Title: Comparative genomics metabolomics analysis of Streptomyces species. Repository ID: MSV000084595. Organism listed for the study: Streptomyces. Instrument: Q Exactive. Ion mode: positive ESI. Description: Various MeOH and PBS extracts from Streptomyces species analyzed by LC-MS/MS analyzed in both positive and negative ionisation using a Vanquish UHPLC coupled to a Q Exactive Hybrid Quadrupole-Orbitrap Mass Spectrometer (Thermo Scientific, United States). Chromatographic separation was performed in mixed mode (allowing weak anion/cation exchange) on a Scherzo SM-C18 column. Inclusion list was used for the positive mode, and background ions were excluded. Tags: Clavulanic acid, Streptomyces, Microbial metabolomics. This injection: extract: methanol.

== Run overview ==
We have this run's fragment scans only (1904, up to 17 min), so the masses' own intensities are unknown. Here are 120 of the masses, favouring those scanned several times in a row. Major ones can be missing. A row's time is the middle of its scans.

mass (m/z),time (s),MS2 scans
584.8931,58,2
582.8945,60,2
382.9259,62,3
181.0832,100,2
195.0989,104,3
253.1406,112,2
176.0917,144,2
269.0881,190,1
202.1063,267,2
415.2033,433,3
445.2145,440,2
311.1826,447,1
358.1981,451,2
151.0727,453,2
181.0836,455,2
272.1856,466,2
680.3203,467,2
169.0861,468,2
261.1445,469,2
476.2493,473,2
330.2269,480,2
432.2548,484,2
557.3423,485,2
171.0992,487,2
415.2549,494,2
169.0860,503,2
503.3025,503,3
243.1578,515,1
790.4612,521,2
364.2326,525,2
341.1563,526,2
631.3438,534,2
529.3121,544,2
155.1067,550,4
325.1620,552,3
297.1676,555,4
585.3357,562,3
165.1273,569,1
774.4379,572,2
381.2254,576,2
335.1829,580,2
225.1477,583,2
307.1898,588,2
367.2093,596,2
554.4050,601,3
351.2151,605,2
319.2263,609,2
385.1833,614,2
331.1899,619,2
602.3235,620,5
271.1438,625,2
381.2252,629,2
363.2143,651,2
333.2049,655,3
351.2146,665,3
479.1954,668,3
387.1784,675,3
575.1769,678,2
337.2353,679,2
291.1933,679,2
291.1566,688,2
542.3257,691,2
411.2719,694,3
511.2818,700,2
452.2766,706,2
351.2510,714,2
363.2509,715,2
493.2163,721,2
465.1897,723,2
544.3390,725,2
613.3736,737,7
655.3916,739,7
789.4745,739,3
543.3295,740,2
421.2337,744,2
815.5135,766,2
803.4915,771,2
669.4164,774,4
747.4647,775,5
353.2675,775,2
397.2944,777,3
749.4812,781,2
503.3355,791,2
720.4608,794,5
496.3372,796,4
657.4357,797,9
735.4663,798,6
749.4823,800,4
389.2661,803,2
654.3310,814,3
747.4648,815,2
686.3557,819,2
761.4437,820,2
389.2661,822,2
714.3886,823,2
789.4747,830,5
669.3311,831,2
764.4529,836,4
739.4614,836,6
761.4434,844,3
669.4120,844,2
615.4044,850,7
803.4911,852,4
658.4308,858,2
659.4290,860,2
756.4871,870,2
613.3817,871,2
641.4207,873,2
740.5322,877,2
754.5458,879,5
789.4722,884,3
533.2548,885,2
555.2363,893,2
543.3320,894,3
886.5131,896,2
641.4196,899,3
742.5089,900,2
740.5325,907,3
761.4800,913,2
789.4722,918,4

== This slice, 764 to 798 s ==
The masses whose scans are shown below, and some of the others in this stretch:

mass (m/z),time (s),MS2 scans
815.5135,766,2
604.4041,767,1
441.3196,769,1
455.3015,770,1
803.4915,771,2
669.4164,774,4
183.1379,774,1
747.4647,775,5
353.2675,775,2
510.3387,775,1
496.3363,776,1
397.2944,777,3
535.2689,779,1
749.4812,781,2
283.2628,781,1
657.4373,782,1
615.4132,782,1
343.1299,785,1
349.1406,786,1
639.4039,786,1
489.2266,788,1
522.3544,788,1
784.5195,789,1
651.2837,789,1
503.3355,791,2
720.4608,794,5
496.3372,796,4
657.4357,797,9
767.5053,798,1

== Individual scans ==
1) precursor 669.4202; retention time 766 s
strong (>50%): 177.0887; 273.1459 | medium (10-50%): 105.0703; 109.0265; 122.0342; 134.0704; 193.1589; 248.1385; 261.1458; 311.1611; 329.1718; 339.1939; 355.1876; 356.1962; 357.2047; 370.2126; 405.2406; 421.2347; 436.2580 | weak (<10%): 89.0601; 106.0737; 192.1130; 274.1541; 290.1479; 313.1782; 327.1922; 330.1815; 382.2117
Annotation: Small ions: 105.0703 C8H9+, 89.0601 C4H9O2+.

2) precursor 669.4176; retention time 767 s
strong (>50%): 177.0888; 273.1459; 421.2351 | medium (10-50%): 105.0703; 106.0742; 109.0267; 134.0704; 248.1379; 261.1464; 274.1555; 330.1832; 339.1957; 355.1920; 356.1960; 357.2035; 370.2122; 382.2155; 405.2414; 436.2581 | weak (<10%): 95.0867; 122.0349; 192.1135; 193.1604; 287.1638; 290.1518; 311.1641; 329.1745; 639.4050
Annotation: Small ions: 122.0349 C5H4N3O+, 105.0703 C8H9+.

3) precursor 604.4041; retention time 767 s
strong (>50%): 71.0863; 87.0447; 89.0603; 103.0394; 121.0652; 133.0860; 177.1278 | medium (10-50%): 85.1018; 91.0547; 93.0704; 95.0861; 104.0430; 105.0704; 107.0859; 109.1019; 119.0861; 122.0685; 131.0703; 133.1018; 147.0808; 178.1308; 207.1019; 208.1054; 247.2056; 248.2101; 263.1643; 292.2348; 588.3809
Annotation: Small ions: 133.1018 C10H13+, 133.0860 C6H13O3+, 131.0703 C6H11O3+, 121.0652 C8H9O+, 119.0861 C9H11+, 109.1019 C8H13+, 107.0859 C8H11+, 105.0704 C8H9+, 103.0394 C4H7O3+, 95.0861 C7H11+, 93.0704 C7H9+, 91.0547 C7H7+, 89.0603 C4H9O2+, 87.0447 C4H7O2+, 85.1018 C6H13+. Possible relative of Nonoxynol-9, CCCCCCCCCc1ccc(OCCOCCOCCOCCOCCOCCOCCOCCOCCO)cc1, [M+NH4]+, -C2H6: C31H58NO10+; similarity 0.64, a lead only.

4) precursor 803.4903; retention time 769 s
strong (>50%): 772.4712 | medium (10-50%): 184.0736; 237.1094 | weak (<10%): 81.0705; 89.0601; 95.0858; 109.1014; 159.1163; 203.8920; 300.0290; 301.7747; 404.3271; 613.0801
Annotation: Best ion formula, uncertain: C43H72NaO12+. Another ion of the same compound would help confirm this.

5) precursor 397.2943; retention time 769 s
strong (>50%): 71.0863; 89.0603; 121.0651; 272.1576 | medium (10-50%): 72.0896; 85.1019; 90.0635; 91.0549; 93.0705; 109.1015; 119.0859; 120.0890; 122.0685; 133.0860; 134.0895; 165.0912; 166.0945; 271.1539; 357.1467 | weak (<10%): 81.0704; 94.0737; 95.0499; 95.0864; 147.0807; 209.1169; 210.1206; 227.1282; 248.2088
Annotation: Tentatively nonoxynol 4, CCCCCCCCCc1ccc(OCCOCCOCCOCCO)cc1 or a related isomer (C23H40O5, [M+H]+).
Peaks:
271.1539 C14H23O5+
227.1282 C12H19O4+
209.1169 C12H17O3+
165.0912 C10H13O2+
147.0807 C10H11O+
121.0651 C8H9O+
119.0859 C9H11+
109.1015 C8H13+
95.0864 C7H11+
95.0499 C6H7O+
93.0705 C7H9+
91.0549 C7H7+
85.1019 C6H13+
81.0704 C6H9+
71.0863 C5H11+
Chance of each structure for C23H40O5 [M+H]+:
nonoxynol 4, CCCCCCCCCc1ccc(OCCOCCOCCOCCO)cc1 (0.28)
CCCCCCC(C)(C)c1ccc(OCCOCCOCCOCCO)cc1 (0.09)
not listed (0.63)

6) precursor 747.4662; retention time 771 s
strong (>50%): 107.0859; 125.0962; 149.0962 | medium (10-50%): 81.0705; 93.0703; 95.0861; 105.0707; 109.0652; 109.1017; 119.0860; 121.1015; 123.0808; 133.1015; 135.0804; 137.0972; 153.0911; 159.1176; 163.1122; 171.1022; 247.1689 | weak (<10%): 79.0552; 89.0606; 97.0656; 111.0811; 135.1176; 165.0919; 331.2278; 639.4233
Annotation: Best ion formula, uncertain: C40H68NaO11+. Another ion of the same compound would help confirm this.
Peaks:
639.4233 C37H60NaO7+
331.2278 C21H31O3+
171.1022 C9H15O3+
165.0919 C10H13O2+
163.1122 C11H15O+
159.1176 C12H15+
153.0911 C9H13O2+
149.0962 C10H13O+
137.0972 C9H13O+
135.1176 C10H15+
135.0804 C9H11O+
133.1015 C10H13+
125.0962 C8H13O+
123.0808 C8H11O+
121.1015 C9H13+
119.0860 C9H11+
111.0811 C7H11O+
109.1017 C8H13+
109.0652 C7H9O+
107.0859 C8H11+
105.0707 C8H9+
97.0656 C6H9O+
95.0861 C7H11+
93.0703 C7H9+
81.0705 C6H9+
79.0552 C6H7+

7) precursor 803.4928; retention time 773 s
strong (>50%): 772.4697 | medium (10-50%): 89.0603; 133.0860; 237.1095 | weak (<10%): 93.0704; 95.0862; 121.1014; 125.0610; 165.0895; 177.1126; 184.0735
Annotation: Best ion formula, uncertain: C43H72NaO12+. Another ion of the same compound would help confirm this.

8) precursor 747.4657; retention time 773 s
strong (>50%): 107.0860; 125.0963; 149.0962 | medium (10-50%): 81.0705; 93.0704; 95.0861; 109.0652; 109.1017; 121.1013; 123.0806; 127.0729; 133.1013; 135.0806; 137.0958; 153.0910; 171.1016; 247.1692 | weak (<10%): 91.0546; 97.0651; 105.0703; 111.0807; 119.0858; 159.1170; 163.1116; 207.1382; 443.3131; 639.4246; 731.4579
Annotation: Best ion formula, uncertain: C40H68NaO11+. Another ion of the same compound would help confirm this.
Peaks:
639.4246 C37H60NaO7+
443.3131 C26H44NaO4+
247.1692 C16H23O2+
207.1382 C13H19O2+
171.1016 C9H15O3+
163.1116 C11H15O+
159.1170 C12H15+
153.0910 C9H13O2+
149.0962 C10H13O+
137.0958 C9H13O+
135.0806 C9H11O+
133.1013 C10H13+
127.0729 C5H12NaO2+
125.0963 C8H13O+
123.0806 C8H11O+
121.1013 C9H13+
119.0858 C9H11+
111.0807 C7H11O+
109.1017 C8H13+
109.0652 C7H9O+
107.0860 C8H11+
105.0703 C8H9+
97.0651 C6H9O+
95.0861 C7H11+
93.0704 C7H9+
91.0546 C7H7+
81.0705 C6H9+

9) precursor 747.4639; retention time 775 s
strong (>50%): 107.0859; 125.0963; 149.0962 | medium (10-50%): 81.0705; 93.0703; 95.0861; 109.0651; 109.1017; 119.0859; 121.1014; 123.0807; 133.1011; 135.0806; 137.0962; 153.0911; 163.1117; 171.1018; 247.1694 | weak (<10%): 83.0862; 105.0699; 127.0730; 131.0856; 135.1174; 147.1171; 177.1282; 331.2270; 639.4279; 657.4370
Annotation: Small ions: 171.1018 C9H15O3+, 163.1117 C11H15O+, 149.0962 C10H13O+, 147.1171 C11H15+, 137.0962 C9H13O+, 135.1174 C10H15+, 135.0806 C9H11O+, 133.1011 C10H13+, 131.0856 C10H11+, 125.0963 C8H13O+, 123.0807 C8H11O+, 121.1014 C9H13+, 119.0859 C9H11+, 109.1017 C8H13+, 109.0651 C7H9O+, 107.0859 C8H11+, 105.0699 C8H9+, 95.0861 C7H11+, 93.0703 C7H9+, 83.0862 C6H11+, 81.0705 C6H9+. Ranked ion formulas (unconfirmed): C37H67N2O13+, score 0.30.

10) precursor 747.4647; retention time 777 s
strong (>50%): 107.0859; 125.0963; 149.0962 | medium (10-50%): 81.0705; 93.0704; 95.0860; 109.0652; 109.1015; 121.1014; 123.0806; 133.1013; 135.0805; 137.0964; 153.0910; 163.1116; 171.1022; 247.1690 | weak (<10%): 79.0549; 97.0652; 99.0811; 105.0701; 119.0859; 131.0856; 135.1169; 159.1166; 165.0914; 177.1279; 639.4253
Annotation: Best ion formula, uncertain: C42H67O11+. A better scan would help confirm this.
Peaks:
639.4253 C39H59O7+
247.1690 C16H23O2+
177.1279 C12H17O+
171.1022 C9H15O3+
165.0914 C10H13O2+
163.1116 C11H15O+
159.1166 C12H15+
153.0910 C9H13O2+
149.0962 C10H13O+
137.0964 C9H13O+
135.1169 C10H15+
135.0805 C9H11O+
133.1013 C10H13+
131.0856 C10H11+
125.0963 C8H13O+
123.0806 C8H11O+
121.1014 C9H13+
119.0859 C9H11+
109.1015 C8H13+
109.0652 C7H9O+
107.0859 C8H11+
105.0701 C8H9+
99.0811 C6H11O+
97.0652 C6H9O+
95.0860 C7H11+
93.0704 C7H9+
81.0705 C6H9+
79.0549 C6H7+

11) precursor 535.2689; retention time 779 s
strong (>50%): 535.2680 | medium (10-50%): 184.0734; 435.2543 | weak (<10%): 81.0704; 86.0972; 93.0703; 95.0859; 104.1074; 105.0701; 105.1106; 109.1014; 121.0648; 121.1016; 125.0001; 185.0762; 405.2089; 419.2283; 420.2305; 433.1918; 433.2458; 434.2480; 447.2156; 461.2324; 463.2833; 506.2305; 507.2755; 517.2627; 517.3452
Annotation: Mass differences fit CO to 507.2755. Small ions: 121.1016 C9H13+, 121.0648 C8H9O+, 109.1014 C8H13+, 105.0701 C8H9+, 104.1074 C5H14NO+, 95.0859 C7H11+, 93.0703 C7H9+, 86.0972 C5H12N+, 81.0704 C6H9+.

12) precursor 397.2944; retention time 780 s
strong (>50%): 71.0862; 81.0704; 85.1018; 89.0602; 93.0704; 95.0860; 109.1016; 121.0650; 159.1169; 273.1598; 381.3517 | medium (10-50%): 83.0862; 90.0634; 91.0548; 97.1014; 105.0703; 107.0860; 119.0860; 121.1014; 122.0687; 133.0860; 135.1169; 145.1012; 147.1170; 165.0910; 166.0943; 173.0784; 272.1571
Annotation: Best ion formula, uncertain: C23H41O5+.
Peaks:
165.0910 C10H13O2+
159.1169 C12H15+
147.1170 C11H15+
145.1012 C11H13+
135.1169 C10H15+
121.1014 C9H13+
121.0650 C8H9O+
119.0860 C9H11+
109.1016 C8H13+
107.0860 C8H11+
105.0703 C8H9+
97.1014 C7H13+
95.0860 C7H11+
93.0704 C7H9+
91.0548 C7H7+
85.1018 C6H13+
83.0862 C6H11+
81.0704 C6H9+
71.0862 C5H11+

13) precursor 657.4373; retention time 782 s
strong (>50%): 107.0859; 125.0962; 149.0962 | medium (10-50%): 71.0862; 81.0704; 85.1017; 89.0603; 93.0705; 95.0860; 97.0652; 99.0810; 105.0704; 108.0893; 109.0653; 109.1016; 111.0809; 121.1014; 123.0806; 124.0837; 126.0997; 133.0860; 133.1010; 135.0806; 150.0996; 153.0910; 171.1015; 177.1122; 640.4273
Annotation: Tentatively C=CC=CCCC1OC2CCC3(C)OC4C(O)CC5(C)OC(CCC=C(C)C(C)=CC=O)C(C)CC5OC4CC3OC2CCC1(C)O or a related isomer (C39H60O8, [M+H]+).
Peaks:
171.1015 C9H15O3+
153.0910 C9H13O2+
149.0962 C10H13O+
135.0806 C9H11O+
133.1010 C10H13+
125.0962 C8H13O+
123.0806 C8H11O+
121.1014 C9H13+
111.0809 C7H11O+
109.1016 C8H13+
109.0653 C7H9O+
107.0859 C8H11+
105.0704 C8H9+
99.0810 C6H11O+
97.0652 C6H9O+
95.0860 C7H11+
93.0705 C7H9+
85.1017 C6H13+
81.0704 C6H9+
71.0862 C5H11+
Chance of each structure for C39H60O8 [M+H]+:
C=CC=CCCC1OC2CCC3(C)OC4C(O)CC5(C)OC(CCC=C(C)C(C)=CC=O)C(C)CC5OC4CC3OC2CCC1(C)O (0.17)
C=CC=CCCC1CC(C)(O)CC2OC3CC4OC5CC(C)C(CCC=C(C)C(C)=CC=O)OC5(C)CC(O)C4OC3(C)CCC2O1 (0.10)
not listed (0.73)

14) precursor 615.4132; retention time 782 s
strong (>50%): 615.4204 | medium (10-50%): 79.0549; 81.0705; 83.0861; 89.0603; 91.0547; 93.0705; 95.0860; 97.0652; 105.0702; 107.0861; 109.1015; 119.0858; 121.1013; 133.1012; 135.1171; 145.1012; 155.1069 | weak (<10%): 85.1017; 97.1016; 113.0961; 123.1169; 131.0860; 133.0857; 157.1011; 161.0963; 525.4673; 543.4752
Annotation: Small ions: 157.1011 C12H13+, 155.1069 C9H15O2+, 145.1012 C11H13+, 135.1171 C10H15+, 133.1012 C10H13+, 131.0860 C10H11+, 123.1169 C9H15+, 121.1013 C9H13+, 119.0858 C9H11+, 113.0961 C7H13O+, 109.1015 C8H13+, 107.0861 C8H11+, 105.0702 C8H9+, 97.1016 C7H13+, 97.0652 C6H9O+, 95.0860 C7H11+, 93.0705 C7H9+, 91.0547 C7H7+, 89.0603 C4H9O2+, 85.1017 C6H13+, 83.0861 C6H11+, 81.0705 C6H9+, 79.0549 C6H7+.

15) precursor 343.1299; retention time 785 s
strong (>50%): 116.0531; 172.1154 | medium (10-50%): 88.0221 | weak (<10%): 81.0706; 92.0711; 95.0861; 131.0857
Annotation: Ranked ion formulas (unconfirmed): C13H24N2NaO5S+, score 0.08.

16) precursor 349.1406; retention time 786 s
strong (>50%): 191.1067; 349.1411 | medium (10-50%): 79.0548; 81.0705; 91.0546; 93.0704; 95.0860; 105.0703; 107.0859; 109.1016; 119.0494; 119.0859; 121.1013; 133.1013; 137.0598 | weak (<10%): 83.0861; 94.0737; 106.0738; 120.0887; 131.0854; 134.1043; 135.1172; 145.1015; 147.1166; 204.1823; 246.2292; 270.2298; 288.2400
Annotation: Small ions: 145.1015 C11H13+, 135.1172 C10H15+, 133.1013 C10H13+, 131.0854 C10H11+, 121.1013 C9H13+, 119.0859 C9H11+, 109.1016 C8H13+, 107.0859 C8H11+, 105.0703 C8H9+, 95.0860 C7H11+, 93.0704 C7H9+, 91.0546 C7H7+, 83.0861 C6H11+, 81.0705 C6H9+, 79.0548 C6H7+. Ranked ion formulas (unconfirmed): C15H26O7P+, score 0.29.

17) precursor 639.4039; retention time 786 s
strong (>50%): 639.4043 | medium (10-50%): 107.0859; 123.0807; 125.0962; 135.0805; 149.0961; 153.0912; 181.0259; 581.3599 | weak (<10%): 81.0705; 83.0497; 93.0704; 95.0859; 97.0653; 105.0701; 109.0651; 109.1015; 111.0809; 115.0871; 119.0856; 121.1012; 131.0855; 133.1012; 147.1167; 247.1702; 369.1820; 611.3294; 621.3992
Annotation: Small ions: 149.0961 C10H13O+, 147.1167 C11H15+, 135.0805 C9H11O+, 133.1012 C10H13+, 131.0855 C10H11+, 125.0962 C8H13O+, 123.0807 C8H11O+, 121.1012 C9H13+, 119.0856 C9H11+, 115.0871 C5H11N2O+, 111.0809 C7H11O+, 109.1015 C8H13+, 109.0651 C7H9O+, 107.0859 C8H11+, 105.0701 C8H9+, 97.0653 C6H9O+, 95.0859 C7H11+, 93.0704 C7H9+, 83.0497 C5H7O+, 81.0705 C6H9+. Ranked ion formulas (unconfirmed): C35H60O8P+, score 0.10.

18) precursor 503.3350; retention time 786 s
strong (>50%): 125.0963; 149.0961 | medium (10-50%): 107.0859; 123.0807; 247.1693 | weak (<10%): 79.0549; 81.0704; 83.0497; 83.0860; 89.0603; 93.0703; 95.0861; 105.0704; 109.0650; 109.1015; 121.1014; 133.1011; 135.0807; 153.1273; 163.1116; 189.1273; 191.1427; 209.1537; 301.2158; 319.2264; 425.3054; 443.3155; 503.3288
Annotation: Best ion formula, uncertain: C30H47O6+. A better scan would help confirm this.
Peaks:
443.3155 C28H43O4+
425.3054 C28H41O3+
247.1693 C16H23O2+
209.1537 C13H21O2+
191.1427 C13H19O+
189.1273 C13H17O+
163.1116 C11H15O+
153.1273 C10H17O+
149.0961 C10H13O+
135.0807 C9H11O+
133.1011 C10H13+
125.0963 C8H13O+
123.0807 C8H11O+
121.1014 C9H13+
109.1015 C8H13+
109.0650 C7H9O+
107.0859 C8H11+
105.0704 C8H9+
95.0861 C7H11+
83.0860 C6H11+
83.0497 C5H7O+
81.0704 C6H9+
79.0549 C6H7+

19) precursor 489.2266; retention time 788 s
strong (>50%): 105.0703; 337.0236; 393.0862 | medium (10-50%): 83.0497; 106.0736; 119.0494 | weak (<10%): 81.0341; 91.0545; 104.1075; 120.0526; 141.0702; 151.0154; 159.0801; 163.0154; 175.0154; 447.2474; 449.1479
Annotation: Small ions: 105.0703 C8H9+, 83.0497 C5H7O+.

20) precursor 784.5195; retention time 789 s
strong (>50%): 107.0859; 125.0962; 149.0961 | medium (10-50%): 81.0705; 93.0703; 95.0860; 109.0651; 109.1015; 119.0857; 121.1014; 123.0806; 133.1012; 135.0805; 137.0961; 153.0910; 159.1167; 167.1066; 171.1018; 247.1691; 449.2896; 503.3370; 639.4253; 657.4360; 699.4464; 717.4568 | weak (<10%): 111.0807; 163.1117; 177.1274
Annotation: Tentatively COC1CC(CC2CCC(C)C(C(C)C(=O)O)O2)OC2(OC(C)(C3CCC(C)(C4OC(C5OC(O)(COC(C)=O)C(C)CC5C)CC4C)O3)CC2C)C1C or a related isomer (C42H70O12, [M+NH4]+).
Peaks:
717.4568 C41H65O10+
699.4464 C41H63O9+
657.4360 C39H61O8+
639.4253 C39H59O7+
503.3370 C30H47O6+
449.2896 C26H41O6+
247.1691 C16H23O2+
177.1274 C12H17O+
171.1018 C9H15O3+
167.1066 C10H15O2+
163.1117 C11H15O+
159.1167 C12H15+
153.0910 C9H13O2+
149.0961 C10H13O+
137.0961 C9H13O+
135.0805 C9H11O+
133.1012 C10H13+
125.0962 C8H13O+
123.0806 C8H11O+
121.1014 C9H13+
119.0857 C9H11+
111.0807 C7H11O+
109.1015 C8H13+
109.0651 C7H9O+
107.0859 C8H11+
95.0860 C7H11+
93.0703 C7H9+
81.0705 C6H9+
Chance of each structure for C42H70O12 [M+NH4]+:
COC1CC(CC2CCC(C)C(C(C)C(=O)O)O2)OC2(OC(C)(C3CCC(C)(C4OC(C5OC(O)(COC(C)=O)C(C)CC5C)CC4C)O3)CC2C)C1C (0.39)
not listed (0.61)

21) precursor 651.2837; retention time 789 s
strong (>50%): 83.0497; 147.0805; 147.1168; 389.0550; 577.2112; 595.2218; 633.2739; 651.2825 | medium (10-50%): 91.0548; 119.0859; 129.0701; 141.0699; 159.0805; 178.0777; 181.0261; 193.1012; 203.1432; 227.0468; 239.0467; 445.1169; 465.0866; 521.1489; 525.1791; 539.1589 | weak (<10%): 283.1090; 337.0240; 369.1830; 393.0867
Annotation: Mass differences fit H2O to 633.2739, C4H8 to 595.2218. Small ions: 147.1168 C11H15+, 147.0805 C10H11O+, 141.0699 C11H9+, 129.0701 C10H9+, 119.0859 C9H11+, 91.0548 C7H7+, 83.0497 C5H7O+. Ranked ion formulas (unconfirmed): C40H40N2NaO5+, score 0.44; C27H48NaO16+, score 0.44.

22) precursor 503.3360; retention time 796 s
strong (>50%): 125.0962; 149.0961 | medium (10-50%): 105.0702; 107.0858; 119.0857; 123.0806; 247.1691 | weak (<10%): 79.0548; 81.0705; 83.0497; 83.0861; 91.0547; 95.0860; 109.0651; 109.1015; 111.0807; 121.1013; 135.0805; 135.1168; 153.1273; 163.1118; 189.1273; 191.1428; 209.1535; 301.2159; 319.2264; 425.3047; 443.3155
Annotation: Composition C30H47O6+; not identified further. A better scan would help confirm this.
Peaks:
443.3155 C28H43O4+
425.3047 C28H41O3+
301.2159 C20H29O2+
247.1691 C16H23O2+
209.1535 C13H21O2+
191.1428 C13H19O+
163.1118 C11H15O+
149.0961 C10H13O+
135.1168 C10H15+
125.0962 C8H13O+
123.0806 C8H11O+
121.1013 C9H13+
119.0857 C9H11+
109.1015 C8H13+
109.0651 C7H9O+
107.0858 C8H11+
105.0702 C8H9+
95.0860 C7H11+
83.0861 C6H11+
83.0497 C5H7O+
81.0705 C6H9+
79.0548 C6H7+

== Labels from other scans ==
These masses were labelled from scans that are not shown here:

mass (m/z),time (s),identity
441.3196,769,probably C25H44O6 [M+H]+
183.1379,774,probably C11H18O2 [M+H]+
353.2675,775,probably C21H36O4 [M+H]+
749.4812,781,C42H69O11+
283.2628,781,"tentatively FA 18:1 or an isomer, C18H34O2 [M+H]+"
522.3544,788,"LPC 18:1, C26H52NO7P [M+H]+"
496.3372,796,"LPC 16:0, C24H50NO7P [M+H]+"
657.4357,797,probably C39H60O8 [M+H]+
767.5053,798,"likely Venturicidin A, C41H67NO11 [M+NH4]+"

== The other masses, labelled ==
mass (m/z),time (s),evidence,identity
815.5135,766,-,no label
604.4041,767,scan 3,no label
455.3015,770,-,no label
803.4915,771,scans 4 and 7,tentatively C43H72NaO12+
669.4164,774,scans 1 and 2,no label
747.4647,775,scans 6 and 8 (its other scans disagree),tentatively C40H68NaO11+
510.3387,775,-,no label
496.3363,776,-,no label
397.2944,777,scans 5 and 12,"tentatively nonoxynol 4 or an isomer, C23H40O5 [M+H]+, usually a lab contaminant"
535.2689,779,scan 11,no label
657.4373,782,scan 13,"tentatively C=CC=CCCC1OC2CCC3(C)OC4C(O)CC5(C)OC(CCC=C(C)C(C)=CC=O)C(C)CC5OC4CC3OC2CCC1(C)O or an isomer, C39H60O8 [M+H]+"
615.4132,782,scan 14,no label
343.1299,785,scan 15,no label
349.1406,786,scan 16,no label
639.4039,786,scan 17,no label
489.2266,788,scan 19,no label
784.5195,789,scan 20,"tentatively COC1CC(CC2CCC(C)C(C(C)C(=O)O)O2)OC2(OC(C)(C3CCC(C)(C4OC(C5OC(O)(COC(C)=O)C(C)CC5C)CC4C)O3)CC2C)C1C or an isomer, C42H70O12 [M+NH4]+"
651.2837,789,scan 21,no label
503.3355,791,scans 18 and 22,tentatively C30H47O6+
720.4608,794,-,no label